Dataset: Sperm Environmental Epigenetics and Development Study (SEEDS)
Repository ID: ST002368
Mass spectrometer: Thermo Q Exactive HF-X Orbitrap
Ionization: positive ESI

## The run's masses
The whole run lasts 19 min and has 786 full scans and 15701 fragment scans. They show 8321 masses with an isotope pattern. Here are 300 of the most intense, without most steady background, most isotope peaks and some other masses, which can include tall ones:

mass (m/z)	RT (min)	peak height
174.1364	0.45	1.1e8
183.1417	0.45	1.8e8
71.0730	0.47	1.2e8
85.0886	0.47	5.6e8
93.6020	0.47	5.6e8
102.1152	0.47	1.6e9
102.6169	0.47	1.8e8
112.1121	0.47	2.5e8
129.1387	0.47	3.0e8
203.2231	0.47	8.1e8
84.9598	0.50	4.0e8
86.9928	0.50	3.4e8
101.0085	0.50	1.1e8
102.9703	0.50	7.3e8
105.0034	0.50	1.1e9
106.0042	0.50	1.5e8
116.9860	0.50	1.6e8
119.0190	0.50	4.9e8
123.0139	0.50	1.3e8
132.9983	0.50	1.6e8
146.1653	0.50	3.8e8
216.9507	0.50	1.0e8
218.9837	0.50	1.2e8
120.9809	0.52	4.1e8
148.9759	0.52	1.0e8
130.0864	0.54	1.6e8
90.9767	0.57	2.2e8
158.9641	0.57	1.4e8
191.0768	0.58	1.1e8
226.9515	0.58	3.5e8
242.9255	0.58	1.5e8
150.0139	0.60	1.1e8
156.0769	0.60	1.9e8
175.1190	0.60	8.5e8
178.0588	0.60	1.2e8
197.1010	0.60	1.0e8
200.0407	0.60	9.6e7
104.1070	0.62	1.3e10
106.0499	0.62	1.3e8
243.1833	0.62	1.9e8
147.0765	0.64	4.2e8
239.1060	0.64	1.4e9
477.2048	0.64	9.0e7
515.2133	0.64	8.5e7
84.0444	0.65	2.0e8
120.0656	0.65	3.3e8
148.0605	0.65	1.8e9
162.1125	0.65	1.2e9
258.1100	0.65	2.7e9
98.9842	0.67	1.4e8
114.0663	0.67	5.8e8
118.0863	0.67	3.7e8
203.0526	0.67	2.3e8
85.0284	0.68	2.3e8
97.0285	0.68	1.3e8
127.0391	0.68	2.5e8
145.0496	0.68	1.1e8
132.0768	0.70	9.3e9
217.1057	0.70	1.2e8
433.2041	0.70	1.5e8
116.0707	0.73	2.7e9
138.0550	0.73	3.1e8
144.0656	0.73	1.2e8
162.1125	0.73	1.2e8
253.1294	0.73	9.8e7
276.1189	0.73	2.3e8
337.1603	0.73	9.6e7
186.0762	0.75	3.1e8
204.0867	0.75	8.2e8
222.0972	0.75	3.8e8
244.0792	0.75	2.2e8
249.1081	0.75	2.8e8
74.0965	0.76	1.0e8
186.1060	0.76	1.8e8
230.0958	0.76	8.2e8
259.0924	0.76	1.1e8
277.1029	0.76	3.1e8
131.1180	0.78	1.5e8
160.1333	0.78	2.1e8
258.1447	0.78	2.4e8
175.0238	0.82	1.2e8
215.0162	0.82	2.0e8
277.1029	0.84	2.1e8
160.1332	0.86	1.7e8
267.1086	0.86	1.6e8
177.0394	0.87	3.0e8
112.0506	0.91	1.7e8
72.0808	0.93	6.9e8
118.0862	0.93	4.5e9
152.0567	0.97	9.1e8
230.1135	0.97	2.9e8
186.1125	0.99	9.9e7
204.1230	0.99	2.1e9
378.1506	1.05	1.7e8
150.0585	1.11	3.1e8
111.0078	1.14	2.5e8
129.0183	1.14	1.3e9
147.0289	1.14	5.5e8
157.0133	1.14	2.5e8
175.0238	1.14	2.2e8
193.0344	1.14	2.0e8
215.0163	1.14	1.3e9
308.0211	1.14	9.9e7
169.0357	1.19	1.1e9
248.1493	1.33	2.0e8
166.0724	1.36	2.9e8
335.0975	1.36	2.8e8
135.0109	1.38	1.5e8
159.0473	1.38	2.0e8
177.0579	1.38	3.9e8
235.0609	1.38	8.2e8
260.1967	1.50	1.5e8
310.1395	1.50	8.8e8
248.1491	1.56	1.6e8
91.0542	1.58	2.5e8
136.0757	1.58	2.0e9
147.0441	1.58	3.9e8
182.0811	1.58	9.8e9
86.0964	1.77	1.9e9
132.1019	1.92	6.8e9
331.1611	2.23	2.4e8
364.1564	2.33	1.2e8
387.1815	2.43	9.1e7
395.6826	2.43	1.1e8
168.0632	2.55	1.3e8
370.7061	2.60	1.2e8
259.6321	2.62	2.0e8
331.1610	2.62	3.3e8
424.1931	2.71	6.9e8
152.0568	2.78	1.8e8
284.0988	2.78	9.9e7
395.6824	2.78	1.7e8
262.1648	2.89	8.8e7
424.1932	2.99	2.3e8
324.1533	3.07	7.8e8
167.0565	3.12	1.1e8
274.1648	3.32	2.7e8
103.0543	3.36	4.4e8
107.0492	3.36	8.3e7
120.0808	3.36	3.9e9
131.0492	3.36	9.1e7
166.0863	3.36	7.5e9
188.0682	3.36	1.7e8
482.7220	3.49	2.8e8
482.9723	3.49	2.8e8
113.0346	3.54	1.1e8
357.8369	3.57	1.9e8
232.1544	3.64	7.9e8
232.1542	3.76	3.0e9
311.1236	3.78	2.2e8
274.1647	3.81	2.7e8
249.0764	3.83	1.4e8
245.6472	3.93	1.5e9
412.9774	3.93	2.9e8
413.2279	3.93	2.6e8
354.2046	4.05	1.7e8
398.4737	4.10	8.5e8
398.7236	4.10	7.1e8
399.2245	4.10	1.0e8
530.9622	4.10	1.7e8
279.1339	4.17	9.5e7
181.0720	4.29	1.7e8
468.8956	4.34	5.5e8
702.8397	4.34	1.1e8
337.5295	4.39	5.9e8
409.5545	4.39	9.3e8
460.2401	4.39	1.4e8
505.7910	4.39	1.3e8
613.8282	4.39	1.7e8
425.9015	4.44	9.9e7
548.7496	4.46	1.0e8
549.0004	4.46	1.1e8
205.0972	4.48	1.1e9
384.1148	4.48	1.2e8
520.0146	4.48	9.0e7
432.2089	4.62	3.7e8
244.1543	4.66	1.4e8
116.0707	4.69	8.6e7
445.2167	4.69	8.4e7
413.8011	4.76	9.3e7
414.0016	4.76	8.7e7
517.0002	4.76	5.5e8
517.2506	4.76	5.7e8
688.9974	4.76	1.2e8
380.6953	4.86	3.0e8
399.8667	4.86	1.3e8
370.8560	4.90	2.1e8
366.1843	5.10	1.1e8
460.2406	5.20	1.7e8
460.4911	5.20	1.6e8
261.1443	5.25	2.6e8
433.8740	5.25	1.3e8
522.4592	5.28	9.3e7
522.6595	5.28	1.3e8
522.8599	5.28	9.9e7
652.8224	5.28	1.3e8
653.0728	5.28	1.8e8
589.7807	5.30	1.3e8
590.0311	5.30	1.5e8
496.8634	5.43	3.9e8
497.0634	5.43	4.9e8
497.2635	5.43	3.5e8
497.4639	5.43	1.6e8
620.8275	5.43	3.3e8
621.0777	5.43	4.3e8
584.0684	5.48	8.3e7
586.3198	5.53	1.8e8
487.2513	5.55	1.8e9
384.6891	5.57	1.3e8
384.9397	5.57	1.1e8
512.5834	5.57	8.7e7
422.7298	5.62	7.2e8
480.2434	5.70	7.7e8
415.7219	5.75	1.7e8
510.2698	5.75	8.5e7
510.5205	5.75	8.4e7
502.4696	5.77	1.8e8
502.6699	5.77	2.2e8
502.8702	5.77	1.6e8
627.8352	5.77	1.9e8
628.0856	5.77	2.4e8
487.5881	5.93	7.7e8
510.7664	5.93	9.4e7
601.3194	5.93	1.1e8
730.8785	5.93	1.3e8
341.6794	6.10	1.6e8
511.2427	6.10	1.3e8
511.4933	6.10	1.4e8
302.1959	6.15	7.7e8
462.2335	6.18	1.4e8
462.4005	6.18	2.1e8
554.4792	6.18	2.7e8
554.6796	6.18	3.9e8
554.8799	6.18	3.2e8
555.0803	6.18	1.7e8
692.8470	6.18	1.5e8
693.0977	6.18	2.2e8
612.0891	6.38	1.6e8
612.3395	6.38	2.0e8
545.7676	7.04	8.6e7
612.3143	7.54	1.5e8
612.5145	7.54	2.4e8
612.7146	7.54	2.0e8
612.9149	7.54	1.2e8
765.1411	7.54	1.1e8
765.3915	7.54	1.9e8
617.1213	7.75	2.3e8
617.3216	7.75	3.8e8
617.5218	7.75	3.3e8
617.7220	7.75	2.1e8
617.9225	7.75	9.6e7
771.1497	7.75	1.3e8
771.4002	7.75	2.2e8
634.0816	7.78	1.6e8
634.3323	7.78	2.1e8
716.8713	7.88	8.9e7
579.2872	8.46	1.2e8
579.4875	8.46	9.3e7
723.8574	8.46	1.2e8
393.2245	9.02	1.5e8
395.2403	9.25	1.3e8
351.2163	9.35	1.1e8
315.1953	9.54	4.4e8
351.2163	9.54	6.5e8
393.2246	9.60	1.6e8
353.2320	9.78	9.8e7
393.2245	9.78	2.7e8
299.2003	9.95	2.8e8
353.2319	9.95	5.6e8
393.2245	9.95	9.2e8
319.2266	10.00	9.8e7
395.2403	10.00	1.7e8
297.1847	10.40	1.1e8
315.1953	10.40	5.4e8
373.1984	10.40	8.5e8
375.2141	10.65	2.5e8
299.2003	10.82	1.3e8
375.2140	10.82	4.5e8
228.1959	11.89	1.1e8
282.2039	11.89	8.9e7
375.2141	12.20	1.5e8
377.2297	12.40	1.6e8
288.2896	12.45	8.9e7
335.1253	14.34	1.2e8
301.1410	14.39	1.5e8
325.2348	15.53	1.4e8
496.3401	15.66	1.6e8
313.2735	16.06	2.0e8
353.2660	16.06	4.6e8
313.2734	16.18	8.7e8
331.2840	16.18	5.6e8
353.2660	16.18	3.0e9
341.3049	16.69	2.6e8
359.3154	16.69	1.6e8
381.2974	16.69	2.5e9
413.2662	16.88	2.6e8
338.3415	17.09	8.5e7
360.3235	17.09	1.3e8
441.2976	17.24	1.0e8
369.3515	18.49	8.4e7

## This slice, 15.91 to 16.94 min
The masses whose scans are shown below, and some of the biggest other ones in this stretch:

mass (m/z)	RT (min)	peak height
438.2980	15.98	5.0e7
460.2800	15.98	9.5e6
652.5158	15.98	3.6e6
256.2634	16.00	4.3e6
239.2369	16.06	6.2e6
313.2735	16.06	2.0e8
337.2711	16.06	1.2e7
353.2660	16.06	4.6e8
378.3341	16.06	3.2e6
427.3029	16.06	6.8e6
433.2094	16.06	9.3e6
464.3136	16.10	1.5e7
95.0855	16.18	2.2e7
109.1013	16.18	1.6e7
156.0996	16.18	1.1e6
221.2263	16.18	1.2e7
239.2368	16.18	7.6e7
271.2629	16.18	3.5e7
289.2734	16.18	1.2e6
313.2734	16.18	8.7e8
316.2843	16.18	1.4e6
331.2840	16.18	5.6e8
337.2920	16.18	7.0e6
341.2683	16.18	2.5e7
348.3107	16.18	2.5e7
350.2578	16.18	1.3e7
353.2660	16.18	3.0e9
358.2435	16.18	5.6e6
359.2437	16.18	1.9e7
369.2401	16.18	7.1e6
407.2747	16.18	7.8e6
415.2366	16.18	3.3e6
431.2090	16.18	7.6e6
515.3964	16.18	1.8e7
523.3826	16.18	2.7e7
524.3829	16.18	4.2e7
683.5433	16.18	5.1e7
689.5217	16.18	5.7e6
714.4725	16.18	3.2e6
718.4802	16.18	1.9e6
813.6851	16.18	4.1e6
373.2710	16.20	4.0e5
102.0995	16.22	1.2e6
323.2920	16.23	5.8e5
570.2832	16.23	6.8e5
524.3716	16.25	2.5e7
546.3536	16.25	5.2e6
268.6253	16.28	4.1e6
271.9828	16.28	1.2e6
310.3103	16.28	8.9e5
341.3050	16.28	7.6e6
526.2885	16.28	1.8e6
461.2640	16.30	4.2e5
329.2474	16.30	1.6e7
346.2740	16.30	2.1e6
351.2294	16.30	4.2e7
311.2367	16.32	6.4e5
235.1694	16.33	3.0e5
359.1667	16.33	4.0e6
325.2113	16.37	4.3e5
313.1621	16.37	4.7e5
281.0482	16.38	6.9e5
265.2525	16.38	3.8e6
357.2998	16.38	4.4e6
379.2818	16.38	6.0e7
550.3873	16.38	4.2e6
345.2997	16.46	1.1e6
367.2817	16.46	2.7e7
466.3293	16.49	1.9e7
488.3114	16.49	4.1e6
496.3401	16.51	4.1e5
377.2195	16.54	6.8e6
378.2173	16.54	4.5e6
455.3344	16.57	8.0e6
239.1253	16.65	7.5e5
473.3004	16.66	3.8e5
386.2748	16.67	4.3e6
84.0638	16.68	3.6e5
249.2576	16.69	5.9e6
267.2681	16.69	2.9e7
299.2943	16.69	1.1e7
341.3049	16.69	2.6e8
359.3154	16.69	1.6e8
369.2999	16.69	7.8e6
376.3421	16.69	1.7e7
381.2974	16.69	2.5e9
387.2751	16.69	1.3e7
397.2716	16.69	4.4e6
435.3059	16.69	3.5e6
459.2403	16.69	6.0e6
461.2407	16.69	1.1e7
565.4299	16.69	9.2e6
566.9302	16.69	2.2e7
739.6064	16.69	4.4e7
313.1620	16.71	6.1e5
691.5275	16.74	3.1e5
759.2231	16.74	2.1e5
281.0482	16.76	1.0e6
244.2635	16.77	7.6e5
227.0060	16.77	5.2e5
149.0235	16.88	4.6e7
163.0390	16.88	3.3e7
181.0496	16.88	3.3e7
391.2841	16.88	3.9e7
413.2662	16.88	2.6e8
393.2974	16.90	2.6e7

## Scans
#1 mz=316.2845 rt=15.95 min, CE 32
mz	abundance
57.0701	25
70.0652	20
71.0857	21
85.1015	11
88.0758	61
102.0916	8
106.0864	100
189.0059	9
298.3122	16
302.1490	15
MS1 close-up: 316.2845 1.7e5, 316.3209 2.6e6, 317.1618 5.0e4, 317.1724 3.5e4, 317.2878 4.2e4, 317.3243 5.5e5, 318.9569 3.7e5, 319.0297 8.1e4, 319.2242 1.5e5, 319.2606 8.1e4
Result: Composition C18H38NO3+; not identified further.
Peaks: 106.0864 = C4H12NO2+; 102.0916 = C5H12NO+; 88.0758 = C4H10NO+; 85.1015 = C6H13+; 71.0857 = C5H11+; 70.0652 = C4H8N+; 57.0701 = C4H9+
Candidates for C18H37NO3 [M+H]+, with the chance of each: N,N-bis(2-hydroxyethyl)tetradecanamide, CCCCCCCCCCCCCC(=O)N(CCO)CCO 0.25; not listed 0.75

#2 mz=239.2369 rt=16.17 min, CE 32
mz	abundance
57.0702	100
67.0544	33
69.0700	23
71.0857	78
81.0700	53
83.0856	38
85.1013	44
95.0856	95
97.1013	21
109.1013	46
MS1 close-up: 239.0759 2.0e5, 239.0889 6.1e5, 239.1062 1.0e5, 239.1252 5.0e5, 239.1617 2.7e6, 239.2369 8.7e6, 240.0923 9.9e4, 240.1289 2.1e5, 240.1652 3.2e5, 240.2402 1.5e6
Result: Composition C16H31O+; not identified further. Likely class: Fatty Acyls.
Peaks: 109.1013 = C8H13+; 97.1013 = C7H13+; 95.0856 = C7H11+; 85.1013 = C6H13+; 83.0856 = C6H11+; 81.0700 = C6H9+; 71.0857 = C5H11+; 69.0700 = C5H9+; 67.0544 = C5H7+; 57.0702 = C4H9+

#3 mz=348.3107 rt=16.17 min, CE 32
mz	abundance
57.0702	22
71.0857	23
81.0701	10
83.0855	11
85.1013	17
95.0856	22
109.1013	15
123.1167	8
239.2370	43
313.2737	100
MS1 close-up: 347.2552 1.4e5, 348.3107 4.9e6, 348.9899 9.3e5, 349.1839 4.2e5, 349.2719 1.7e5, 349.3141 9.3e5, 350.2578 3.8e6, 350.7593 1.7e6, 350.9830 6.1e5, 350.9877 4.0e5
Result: C19H38O4, seen as [M+NH4]+: MG 16:0. Class: monoacylglycerol.
Peaks: 313.2737 = C19H37O3+; 239.2370 = C16H31O+; 123.1167 = C9H15+; 109.1013 = C8H13+; 95.0856 = C7H11+; 85.1013 = C6H13+; 83.0855 = C6H11+; 81.0701 = C6H9+; 71.0857 = C5H11+

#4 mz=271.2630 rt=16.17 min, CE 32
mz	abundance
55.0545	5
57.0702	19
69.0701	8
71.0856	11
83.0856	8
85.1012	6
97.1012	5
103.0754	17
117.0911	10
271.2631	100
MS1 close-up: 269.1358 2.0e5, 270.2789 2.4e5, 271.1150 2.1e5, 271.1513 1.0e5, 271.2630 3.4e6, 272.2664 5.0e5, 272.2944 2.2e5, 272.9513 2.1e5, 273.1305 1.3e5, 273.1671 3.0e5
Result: Ion C17H35O2+, likely [M+H]+ of C17H34O2; structure open.
Peaks: 271.2631 = C17H35O2+ (precursor); 117.0911 = C6H13O2+; 103.0754 = C5H11O2+; 97.1012 = C7H13+; 85.1012 = C6H13+; 83.0856 = C6H11+; 71.0856 = C5H11+; 69.0701 = C5H9+; 57.0702 = C4H9+; 55.0545 = C4H7+
Candidates for C17H34O2 [M+H]+, with the chance of each: Methyl hexadecanoate, CCCCCCCCCCCCCCCC(=O)OC 0.38; not listed 0.62

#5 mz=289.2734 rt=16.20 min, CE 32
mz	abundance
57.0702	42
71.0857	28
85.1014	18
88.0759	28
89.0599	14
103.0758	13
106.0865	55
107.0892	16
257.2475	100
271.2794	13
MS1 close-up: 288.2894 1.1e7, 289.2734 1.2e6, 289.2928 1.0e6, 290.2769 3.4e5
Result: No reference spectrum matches. No confident formula. Precursor loses CH4O to 257.2475. Small ions: 103.0758 C5H11O2+, 89.0599 C4H9O2+, 88.0759 C4H10NO+, 85.1014 C6H13+, 71.0857 C5H11+, 57.0702 C4H9+.

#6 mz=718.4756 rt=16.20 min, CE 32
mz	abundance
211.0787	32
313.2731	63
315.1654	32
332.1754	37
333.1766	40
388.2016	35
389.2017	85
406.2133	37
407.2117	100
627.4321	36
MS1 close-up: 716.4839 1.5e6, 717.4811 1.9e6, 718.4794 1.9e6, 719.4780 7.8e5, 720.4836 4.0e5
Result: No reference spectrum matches. No confident formula.

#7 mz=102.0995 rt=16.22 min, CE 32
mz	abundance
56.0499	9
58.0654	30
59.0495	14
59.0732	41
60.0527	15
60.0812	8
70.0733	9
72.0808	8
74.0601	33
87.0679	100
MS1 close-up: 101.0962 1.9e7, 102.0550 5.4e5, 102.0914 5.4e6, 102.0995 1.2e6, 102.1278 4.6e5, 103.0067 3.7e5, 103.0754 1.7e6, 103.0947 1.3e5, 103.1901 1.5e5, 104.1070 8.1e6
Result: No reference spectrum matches. No confident formula. The spectrum may be mixed.

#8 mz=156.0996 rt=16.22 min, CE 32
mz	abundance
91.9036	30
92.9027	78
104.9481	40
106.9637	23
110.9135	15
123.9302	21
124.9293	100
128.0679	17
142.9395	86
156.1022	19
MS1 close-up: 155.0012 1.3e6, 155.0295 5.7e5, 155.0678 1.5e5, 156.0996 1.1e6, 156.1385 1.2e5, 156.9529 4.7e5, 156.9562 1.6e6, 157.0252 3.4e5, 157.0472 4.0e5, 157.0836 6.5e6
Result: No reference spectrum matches. No confident formula. Precursor loses C2H4 to 128.0679.

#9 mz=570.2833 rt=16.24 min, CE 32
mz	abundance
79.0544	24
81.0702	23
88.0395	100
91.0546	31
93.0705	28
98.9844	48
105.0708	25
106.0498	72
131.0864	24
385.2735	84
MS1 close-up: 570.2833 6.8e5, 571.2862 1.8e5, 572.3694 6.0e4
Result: A weak lead: LPS 22:6, C28H44NO9P, [M+H]+.
Peaks: 385.2735 = C25H37O3+; 131.0864 = C10H11+; 106.0498 = C3H8NO3+; 105.0708 = C8H9+; 98.9844 = H4O4P+; 93.0705 = C7H9+; 91.0546 = C7H7+; 88.0395 = C3H6NO2+; 81.0702 = C6H9+; 79.0544 = C6H7+

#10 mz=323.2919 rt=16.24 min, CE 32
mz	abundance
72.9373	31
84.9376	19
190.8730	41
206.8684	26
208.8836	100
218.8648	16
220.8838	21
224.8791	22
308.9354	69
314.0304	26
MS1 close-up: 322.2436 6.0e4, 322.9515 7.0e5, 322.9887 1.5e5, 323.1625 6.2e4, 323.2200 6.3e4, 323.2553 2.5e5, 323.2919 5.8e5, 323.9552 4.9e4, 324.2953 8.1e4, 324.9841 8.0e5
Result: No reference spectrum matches. No confident formula. The spectrum may be mixed.

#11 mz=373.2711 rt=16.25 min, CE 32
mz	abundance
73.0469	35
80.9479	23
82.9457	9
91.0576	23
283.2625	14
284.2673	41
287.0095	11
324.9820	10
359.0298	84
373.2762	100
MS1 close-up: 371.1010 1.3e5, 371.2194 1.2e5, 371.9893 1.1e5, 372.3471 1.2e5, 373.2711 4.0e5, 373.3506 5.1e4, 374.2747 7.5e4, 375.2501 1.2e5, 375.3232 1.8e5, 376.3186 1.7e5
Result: Likely siloxane background ion.

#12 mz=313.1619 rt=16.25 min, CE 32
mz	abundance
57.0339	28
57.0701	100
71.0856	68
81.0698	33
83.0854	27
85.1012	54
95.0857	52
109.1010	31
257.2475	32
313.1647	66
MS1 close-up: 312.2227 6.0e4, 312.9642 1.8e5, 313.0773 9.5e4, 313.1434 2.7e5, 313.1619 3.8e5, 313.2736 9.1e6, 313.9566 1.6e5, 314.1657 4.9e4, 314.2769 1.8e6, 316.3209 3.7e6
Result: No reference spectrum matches. No confident formula. Small ions: 109.1010 C8H13+, 95.0857 C7H11+, 85.1012 C6H13+, 83.0854 C6H11+, 81.0698 C6H9+, 71.0856 C5H11+, 57.0701 C4H9+, 57.0339 C3H5O+. The spectrum may be mixed.

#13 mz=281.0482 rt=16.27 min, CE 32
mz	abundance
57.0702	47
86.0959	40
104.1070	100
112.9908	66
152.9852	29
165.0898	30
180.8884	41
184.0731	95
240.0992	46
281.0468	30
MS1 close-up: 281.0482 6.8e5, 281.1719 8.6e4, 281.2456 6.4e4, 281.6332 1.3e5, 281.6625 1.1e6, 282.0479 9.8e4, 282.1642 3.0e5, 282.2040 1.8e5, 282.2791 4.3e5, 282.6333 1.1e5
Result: Likely inorganic or metal-containing ion. This scan alone may not settle the call. The spectrum may be mixed.

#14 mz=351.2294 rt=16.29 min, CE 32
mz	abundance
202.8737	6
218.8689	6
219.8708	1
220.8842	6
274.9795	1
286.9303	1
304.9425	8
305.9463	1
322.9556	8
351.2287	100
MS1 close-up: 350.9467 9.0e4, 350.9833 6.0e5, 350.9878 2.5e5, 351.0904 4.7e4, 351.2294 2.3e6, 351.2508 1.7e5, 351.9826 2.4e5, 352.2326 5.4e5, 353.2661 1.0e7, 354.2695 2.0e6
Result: Composition C22H32NaO2+; not identified further. This ion alone may not settle the call.

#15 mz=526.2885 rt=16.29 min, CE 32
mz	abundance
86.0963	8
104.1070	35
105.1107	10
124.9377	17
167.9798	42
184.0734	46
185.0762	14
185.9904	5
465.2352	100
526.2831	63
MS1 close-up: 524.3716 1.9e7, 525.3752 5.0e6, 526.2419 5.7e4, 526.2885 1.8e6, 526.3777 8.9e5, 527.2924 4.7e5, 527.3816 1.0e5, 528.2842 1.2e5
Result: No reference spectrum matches. No confident formula. Small ions: 104.1070 C5H14NO+, 86.0963 C5H12N+. Often a marker: 104.1070 (choline); isomers are possible.

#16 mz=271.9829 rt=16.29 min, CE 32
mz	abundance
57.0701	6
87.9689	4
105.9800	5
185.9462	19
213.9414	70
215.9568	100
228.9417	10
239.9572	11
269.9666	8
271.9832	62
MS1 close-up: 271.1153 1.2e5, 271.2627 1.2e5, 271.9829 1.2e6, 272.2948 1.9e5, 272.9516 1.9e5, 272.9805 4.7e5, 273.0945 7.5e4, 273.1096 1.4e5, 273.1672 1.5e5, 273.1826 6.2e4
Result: Likely inorganic or metal-containing ion.

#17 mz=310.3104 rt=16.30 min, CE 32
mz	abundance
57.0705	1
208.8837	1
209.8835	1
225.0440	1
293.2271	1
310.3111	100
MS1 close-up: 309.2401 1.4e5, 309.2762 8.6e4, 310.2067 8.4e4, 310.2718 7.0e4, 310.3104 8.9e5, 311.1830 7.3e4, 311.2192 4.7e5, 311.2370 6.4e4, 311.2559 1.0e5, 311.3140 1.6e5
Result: Tentative composition C20H40NO+.

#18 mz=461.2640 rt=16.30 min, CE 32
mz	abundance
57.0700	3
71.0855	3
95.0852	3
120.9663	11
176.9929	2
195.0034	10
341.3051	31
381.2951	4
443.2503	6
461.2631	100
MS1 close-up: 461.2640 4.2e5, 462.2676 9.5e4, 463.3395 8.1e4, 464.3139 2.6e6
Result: Composition C21H43NaO7P+; not identified further.

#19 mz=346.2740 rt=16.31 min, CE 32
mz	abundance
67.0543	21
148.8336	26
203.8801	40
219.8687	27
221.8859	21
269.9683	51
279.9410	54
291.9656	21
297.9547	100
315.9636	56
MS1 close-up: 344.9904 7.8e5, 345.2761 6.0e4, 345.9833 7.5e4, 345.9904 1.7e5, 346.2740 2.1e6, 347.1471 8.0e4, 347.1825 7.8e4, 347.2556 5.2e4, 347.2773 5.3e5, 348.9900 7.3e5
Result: Elutes with scan 14, and the two masses fit one molecule, C22H32O2, as [M+Na]+ there and [M+NH4]+ here. That would make the ion C22H36NO2+.

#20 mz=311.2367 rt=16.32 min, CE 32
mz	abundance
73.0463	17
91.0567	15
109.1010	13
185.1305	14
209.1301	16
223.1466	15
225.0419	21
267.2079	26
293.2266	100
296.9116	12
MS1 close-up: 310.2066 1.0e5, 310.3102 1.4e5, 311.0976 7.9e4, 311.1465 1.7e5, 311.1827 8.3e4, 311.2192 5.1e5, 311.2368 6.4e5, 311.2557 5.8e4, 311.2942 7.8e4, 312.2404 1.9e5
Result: Composition C22H31O+; not identified further. This scan alone may not settle the call. The spectrum may be mixed.

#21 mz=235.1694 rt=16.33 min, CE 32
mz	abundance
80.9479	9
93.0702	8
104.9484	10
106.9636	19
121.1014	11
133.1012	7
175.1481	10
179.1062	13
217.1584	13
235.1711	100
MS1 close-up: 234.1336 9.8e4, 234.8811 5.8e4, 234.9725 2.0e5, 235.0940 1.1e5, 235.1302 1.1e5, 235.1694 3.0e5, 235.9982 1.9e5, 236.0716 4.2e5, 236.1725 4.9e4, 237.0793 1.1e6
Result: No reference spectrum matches. No confident formula. Precursor loses H2O to 217.1584, C4H8 to 179.1062, C2H4O2 to 175.1481. Small ions: 133.1012 C10H13+, 121.1014 C9H13+, 93.0702 C7H9+. The spectrum may be mixed.

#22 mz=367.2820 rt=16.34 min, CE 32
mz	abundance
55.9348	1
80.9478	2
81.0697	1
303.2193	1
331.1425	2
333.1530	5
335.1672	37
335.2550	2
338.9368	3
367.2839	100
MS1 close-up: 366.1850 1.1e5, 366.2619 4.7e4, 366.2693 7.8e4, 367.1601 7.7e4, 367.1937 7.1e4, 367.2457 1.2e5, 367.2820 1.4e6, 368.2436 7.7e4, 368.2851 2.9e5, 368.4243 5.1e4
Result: Tentative composition C20H40NaO4+. This ion alone may not settle the call.

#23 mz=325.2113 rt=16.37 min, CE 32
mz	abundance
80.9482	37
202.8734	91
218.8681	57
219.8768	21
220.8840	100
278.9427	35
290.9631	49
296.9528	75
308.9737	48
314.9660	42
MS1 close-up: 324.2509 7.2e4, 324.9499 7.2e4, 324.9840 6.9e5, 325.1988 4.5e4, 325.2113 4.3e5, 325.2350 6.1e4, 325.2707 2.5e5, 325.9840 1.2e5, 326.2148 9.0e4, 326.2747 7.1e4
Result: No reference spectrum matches. No confident formula. The spectrum may be mixed.

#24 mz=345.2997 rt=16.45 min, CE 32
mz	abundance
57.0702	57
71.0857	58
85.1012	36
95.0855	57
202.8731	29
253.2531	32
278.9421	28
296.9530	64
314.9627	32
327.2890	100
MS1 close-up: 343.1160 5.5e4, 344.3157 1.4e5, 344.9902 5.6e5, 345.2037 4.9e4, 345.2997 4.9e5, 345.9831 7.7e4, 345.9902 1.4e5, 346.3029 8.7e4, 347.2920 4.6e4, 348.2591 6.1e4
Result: Probably MG 17:0, C20H40O4, as [M+H]+. The spectrum may be mixed.
Peaks: 327.2890 = C20H39O3+; 253.2531 = C17H33O+; 95.0855 = C7H11+; 85.1012 = C6H13+; 71.0857 = C5H11+; 57.0702 = C4H9+

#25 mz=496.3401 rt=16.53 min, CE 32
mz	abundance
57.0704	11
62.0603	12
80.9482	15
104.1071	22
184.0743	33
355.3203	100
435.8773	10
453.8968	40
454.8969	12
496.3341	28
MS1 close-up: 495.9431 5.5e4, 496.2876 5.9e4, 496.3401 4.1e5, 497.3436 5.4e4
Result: Composition C24H51NO7P+; not identified further. Likely class: Glycerophospholipids. This scan alone may not settle the call.
Peaks: 355.3203 = C22H43O3+; 184.0743 = C5H15NO4P+; 104.1071 = C5H14NO+; 62.0603 = C2H8NO+; 57.0704 = C4H9+

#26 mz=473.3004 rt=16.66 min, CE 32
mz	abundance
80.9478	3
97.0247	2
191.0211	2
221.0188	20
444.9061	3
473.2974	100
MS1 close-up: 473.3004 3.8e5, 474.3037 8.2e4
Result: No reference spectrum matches. No confident formula.

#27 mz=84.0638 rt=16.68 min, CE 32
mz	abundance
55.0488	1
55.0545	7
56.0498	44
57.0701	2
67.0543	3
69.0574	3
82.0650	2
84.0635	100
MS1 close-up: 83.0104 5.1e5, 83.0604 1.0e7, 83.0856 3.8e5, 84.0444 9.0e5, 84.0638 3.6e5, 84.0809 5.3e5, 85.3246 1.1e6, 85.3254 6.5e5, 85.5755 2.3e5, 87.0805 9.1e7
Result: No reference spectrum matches. No confident formula. The spectrum may be mixed.

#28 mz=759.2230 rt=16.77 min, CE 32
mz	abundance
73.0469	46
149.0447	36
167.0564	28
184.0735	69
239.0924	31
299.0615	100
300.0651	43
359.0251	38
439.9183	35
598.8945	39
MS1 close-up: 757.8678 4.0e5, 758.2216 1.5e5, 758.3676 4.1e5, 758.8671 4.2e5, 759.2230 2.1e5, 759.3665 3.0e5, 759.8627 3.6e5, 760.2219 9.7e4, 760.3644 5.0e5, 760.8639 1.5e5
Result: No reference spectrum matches. No confident formula. Small ions: 167.0564 C6H7N4O2+, 149.0447 C5H9O5+. The spectrum may be mixed.

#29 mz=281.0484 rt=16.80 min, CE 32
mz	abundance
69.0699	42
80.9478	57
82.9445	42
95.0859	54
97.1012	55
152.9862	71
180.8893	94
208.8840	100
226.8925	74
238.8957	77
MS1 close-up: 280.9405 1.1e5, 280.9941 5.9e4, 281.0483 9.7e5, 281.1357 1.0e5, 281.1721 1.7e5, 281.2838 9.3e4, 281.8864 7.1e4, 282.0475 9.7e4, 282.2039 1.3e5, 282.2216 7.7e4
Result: Likely inorganic or metal-containing ion.

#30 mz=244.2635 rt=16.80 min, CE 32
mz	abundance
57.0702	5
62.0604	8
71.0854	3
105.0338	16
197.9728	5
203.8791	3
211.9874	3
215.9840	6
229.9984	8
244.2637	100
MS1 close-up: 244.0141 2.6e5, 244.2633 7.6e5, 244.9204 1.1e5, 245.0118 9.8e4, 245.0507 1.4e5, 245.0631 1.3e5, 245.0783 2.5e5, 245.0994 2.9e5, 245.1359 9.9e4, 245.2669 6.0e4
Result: Ion C15H34NO+, likely [M+H]+ of C15H33NO; structure open.

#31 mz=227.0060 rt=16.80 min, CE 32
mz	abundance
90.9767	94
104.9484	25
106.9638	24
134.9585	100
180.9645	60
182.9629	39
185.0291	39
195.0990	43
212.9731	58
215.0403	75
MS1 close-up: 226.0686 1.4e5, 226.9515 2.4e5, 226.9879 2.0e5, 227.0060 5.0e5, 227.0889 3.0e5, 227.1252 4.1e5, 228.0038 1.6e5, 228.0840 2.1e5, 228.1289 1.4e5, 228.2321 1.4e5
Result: Likely inorganic or metal-containing ion. The spectrum may be mixed.

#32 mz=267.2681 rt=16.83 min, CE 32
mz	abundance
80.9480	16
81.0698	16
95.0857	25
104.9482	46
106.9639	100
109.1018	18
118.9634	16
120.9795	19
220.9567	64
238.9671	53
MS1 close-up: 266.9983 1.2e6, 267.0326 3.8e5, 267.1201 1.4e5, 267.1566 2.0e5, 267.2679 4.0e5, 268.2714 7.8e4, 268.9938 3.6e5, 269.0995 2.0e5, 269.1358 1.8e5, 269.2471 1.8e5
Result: Tentative composition C18H35O+. Some main peaks are unassigned, so the spectrum may be mixed. The spectrum may be mixed.

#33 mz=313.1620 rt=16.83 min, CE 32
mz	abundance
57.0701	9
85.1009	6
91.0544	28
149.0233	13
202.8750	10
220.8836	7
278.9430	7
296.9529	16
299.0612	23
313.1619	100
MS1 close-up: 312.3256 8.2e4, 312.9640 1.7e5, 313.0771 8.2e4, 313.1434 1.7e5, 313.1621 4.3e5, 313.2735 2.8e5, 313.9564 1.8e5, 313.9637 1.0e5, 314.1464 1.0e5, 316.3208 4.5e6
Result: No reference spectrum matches. No confident formula. Small ions: 91.0544 C7H7+, 85.1009 C6H13+, 57.0701 C4H9+. Often a marker: 91.0544 (benzyl or tropylium); isomers are possible. The spectrum may be mixed.

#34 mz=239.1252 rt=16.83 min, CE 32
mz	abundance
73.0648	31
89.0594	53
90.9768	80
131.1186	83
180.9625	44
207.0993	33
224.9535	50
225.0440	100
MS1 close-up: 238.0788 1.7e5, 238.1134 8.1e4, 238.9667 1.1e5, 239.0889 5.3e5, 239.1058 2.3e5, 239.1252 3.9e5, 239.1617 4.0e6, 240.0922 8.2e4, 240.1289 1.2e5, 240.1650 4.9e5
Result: Likely metal adduct ion. This scan alone may not settle the call. The spectrum may be mixed.

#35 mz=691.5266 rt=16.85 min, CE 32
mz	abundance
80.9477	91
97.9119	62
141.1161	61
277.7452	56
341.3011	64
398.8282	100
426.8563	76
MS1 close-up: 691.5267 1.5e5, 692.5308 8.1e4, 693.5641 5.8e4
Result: Likely inorganic or metal-containing ion.

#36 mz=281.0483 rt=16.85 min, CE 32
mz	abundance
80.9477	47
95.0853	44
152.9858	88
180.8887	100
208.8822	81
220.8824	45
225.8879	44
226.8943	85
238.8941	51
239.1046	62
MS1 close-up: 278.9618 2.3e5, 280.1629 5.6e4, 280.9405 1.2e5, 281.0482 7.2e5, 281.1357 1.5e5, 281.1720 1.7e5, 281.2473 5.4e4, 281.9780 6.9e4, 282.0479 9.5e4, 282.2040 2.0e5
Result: Likely inorganic or metal-containing ion.

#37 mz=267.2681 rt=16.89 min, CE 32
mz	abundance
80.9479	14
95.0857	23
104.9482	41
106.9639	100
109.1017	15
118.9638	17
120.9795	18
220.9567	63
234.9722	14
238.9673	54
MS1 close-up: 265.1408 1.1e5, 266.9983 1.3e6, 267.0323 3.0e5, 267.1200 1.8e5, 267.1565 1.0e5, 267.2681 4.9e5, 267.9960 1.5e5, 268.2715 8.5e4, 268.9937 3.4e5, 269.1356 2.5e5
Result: Tentative composition C18H35O+. Some main peaks are unassigned, so the spectrum may be mixed. The spectrum may be mixed.

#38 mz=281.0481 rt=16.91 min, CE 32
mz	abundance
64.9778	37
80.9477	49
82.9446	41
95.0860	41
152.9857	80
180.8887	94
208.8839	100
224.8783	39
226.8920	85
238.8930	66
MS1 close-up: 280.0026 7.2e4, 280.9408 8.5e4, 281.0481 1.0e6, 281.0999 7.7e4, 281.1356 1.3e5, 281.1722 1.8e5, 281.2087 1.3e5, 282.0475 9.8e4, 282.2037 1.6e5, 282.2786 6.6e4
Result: Likely inorganic or metal-containing ion.

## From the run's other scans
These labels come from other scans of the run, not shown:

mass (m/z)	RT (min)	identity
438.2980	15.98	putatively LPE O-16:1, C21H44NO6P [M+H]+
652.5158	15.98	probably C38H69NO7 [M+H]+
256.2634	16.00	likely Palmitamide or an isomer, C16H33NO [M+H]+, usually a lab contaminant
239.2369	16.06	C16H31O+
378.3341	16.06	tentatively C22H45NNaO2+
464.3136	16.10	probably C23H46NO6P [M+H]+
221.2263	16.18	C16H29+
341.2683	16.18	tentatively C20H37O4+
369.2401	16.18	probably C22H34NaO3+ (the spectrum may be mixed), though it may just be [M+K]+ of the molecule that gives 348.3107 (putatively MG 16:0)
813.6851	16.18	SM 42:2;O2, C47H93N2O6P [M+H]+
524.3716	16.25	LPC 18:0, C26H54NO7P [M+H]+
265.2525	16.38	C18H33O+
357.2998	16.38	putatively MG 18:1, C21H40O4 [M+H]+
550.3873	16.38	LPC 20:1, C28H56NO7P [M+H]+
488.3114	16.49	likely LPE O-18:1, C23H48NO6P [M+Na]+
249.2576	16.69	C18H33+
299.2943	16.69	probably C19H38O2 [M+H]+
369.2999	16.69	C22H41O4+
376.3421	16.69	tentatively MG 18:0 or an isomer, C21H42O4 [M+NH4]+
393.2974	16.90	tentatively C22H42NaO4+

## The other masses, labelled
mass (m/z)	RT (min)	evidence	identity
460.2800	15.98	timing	probably [M+Na]+ of the molecule that gives 438.2980 (putatively LPE O-16:1)
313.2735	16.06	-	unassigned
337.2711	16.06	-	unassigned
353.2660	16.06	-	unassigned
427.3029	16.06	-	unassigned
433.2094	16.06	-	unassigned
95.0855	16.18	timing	probably an in-source fragment of the molecule that gives 348.3107 (putatively MG 16:0)
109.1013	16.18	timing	probably an in-source fragment of the molecule that gives 348.3107 (putatively MG 16:0)
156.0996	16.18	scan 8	unassigned
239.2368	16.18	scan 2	C16H31O+
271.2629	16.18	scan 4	probably C17H34O2 [M+H]+
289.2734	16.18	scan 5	unassigned
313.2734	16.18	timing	probably [M+H-H2O]+ of the molecule that gives 348.3107 (putatively MG 16:0)
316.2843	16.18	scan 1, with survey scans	probably an isotope peak of 313.2734, and not the ion that its scan alone suggests
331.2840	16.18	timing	probably [M+H]+ of the molecule that gives 348.3107 (putatively MG 16:0)
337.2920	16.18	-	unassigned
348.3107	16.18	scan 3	putatively MG 16:0, C19H38O4 [M+NH4]+
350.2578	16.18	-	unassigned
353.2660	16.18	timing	probably [M+Na]+ of the molecule that gives 348.3107 (putatively MG 16:0)
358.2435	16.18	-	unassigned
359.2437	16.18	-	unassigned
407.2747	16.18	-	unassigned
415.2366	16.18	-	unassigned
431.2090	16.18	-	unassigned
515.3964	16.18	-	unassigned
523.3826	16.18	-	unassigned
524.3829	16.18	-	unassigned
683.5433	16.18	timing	probably [2M+Na]+ of the molecule that gives 348.3107 (putatively MG 16:0)
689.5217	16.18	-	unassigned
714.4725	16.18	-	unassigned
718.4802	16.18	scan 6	unassigned
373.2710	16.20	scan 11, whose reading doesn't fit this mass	unassigned
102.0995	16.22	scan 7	unassigned
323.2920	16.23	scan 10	unassigned
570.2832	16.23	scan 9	tentatively LPS 22:6, C28H44NO9P [M+H]+
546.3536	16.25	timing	probably [M+Na]+ of the molecule that gives 524.3716 (LPC 18:0)
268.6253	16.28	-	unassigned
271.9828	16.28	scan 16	probably an inorganic or metal-containing ion
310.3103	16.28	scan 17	tentatively C20H40NO+
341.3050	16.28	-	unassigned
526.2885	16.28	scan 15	unassigned
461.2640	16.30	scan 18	probably C21H43NaO7P+
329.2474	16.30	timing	probably [M+H]+ of the molecule that gives 351.2294 (C22H32O2)
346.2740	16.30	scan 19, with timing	probably [M+NH4]+ of the molecule that gives 351.2294 (C22H32O2)
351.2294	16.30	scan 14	probably C22H32NaO2+, which with 329.2474 and 346.2740 fits [M+Na]+ of C22H32O2
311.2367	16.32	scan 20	probably C22H31O+ (the spectrum may be mixed)
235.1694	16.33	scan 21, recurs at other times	unassigned (perhaps background, or a peak's tail)
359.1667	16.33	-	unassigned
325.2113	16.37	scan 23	unassigned
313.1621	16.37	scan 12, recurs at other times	unassigned (perhaps background, or a peak's tail)
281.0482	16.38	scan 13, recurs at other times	probably an inorganic or metal-containing ion (perhaps background, or a peak's tail)
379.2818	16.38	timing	probably [M+Na]+ of the molecule that gives 357.2998 (putatively MG 18:1)
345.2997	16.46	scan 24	likely MG 17:0, C20H40O4 [M+H]+ (the spectrum may be mixed)
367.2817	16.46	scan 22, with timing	probably [M+Na]+ of the molecule that gives 345.2997 (likely MG 17:0)
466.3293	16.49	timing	probably [M+H]+ of the molecule that gives 488.3114 (likely LPE O-18:1)
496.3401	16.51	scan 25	probably C24H51NO7P+
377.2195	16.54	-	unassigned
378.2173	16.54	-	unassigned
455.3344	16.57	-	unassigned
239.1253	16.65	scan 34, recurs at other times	probably a metal adduct ion (perhaps background, or a peak's tail)
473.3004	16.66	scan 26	unassigned
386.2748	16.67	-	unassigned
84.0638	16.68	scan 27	unassigned
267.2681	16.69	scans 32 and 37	tentatively C18H35O+ (the spectrum may be mixed)
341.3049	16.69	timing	probably [M+H-H2O]+ of the molecule that gives 376.3421 (tentatively MG 18:0 or an isomer)
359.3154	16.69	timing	probably [M+H]+ of the molecule that gives 376.3421 (tentatively MG 18:0 or an isomer)
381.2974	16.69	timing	probably [M+Na]+ of the molecule that gives 376.3421 (tentatively MG 18:0 or an isomer)
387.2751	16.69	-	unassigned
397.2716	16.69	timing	probably [M+K]+ of the molecule that gives 376.3421 (tentatively MG 18:0 or an isomer)
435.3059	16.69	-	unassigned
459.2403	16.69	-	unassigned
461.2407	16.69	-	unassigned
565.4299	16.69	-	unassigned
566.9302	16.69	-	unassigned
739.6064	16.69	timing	probably [2M+Na]+ of the molecule that gives 376.3421 (tentatively MG 18:0 or an isomer)
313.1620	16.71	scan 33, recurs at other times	unassigned (perhaps background, or a peak's tail)
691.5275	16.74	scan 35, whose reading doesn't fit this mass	unassigned
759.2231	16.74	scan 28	unassigned
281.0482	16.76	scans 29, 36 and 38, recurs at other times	probably an inorganic or metal-containing ion (perhaps background, or a peak's tail)
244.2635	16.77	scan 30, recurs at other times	probably C15H33NO [M+H]+ (perhaps background, or a peak's tail)
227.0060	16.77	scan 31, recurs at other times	probably an inorganic or metal-containing ion (perhaps background, or a peak's tail)
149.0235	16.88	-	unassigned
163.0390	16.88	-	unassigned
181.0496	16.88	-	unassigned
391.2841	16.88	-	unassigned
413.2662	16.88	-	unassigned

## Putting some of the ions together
- At 15.98 min, 2 masses probably come from one molecule, putatively LPE O-16:1 (C21H44NO6P): 438.2980 [M+H]+ and 460.2800 [M+Na]+.
- At 16.18 min, 7 masses probably come from one molecule, putatively MG 16:0 (C19H38O4): 348.3107 [M+NH4]+, 331.2840 [M+H]+, 353.2660 [M+Na]+, 313.2734 [M+H-H2O]+, 683.5433 [2M+Na]+, 95.0855 fragment and 109.1013 fragment.
- At 16.25 min, 2 masses probably come from one molecule, LPC 18:0 (C26H54NO7P): 524.3716 [M+H]+ and 546.3536 [M+Na]+.
- At 16.30 min, 3 masses probably come from one molecule, C22H32O2: 351.2294 [M+Na]+, 329.2474 [M+H]+ and 346.2740 [M+NH4]+.
- At 16.38 min, 2 masses probably come from one molecule, putatively MG 18:1 (C21H40O4): 357.2998 [M+H]+ and 379.2818 [M+Na]+.
- At 16.46 min, 2 masses probably come from one molecule, likely MG 17:0 (C20H40O4): 345.2997 [M+H]+ and 367.2817 [M+Na]+.
- At 16.49 min, 2 masses probably come from one molecule, likely LPE O-18:1 (C23H48NO6P): 488.3114 [M+Na]+ and 466.3293 [M+H]+.
- At 16.69 min, 6 masses probably come from one molecule, tentatively MG 18:0 or an isomer (C21H42O4): 376.3421 [M+NH4]+, 359.3154 [M+H]+, 381.2974 [M+Na]+, 397.2716 [M+K]+, 341.3049 [M+H-H2O]+ and 739.6064 [2M+Na]+.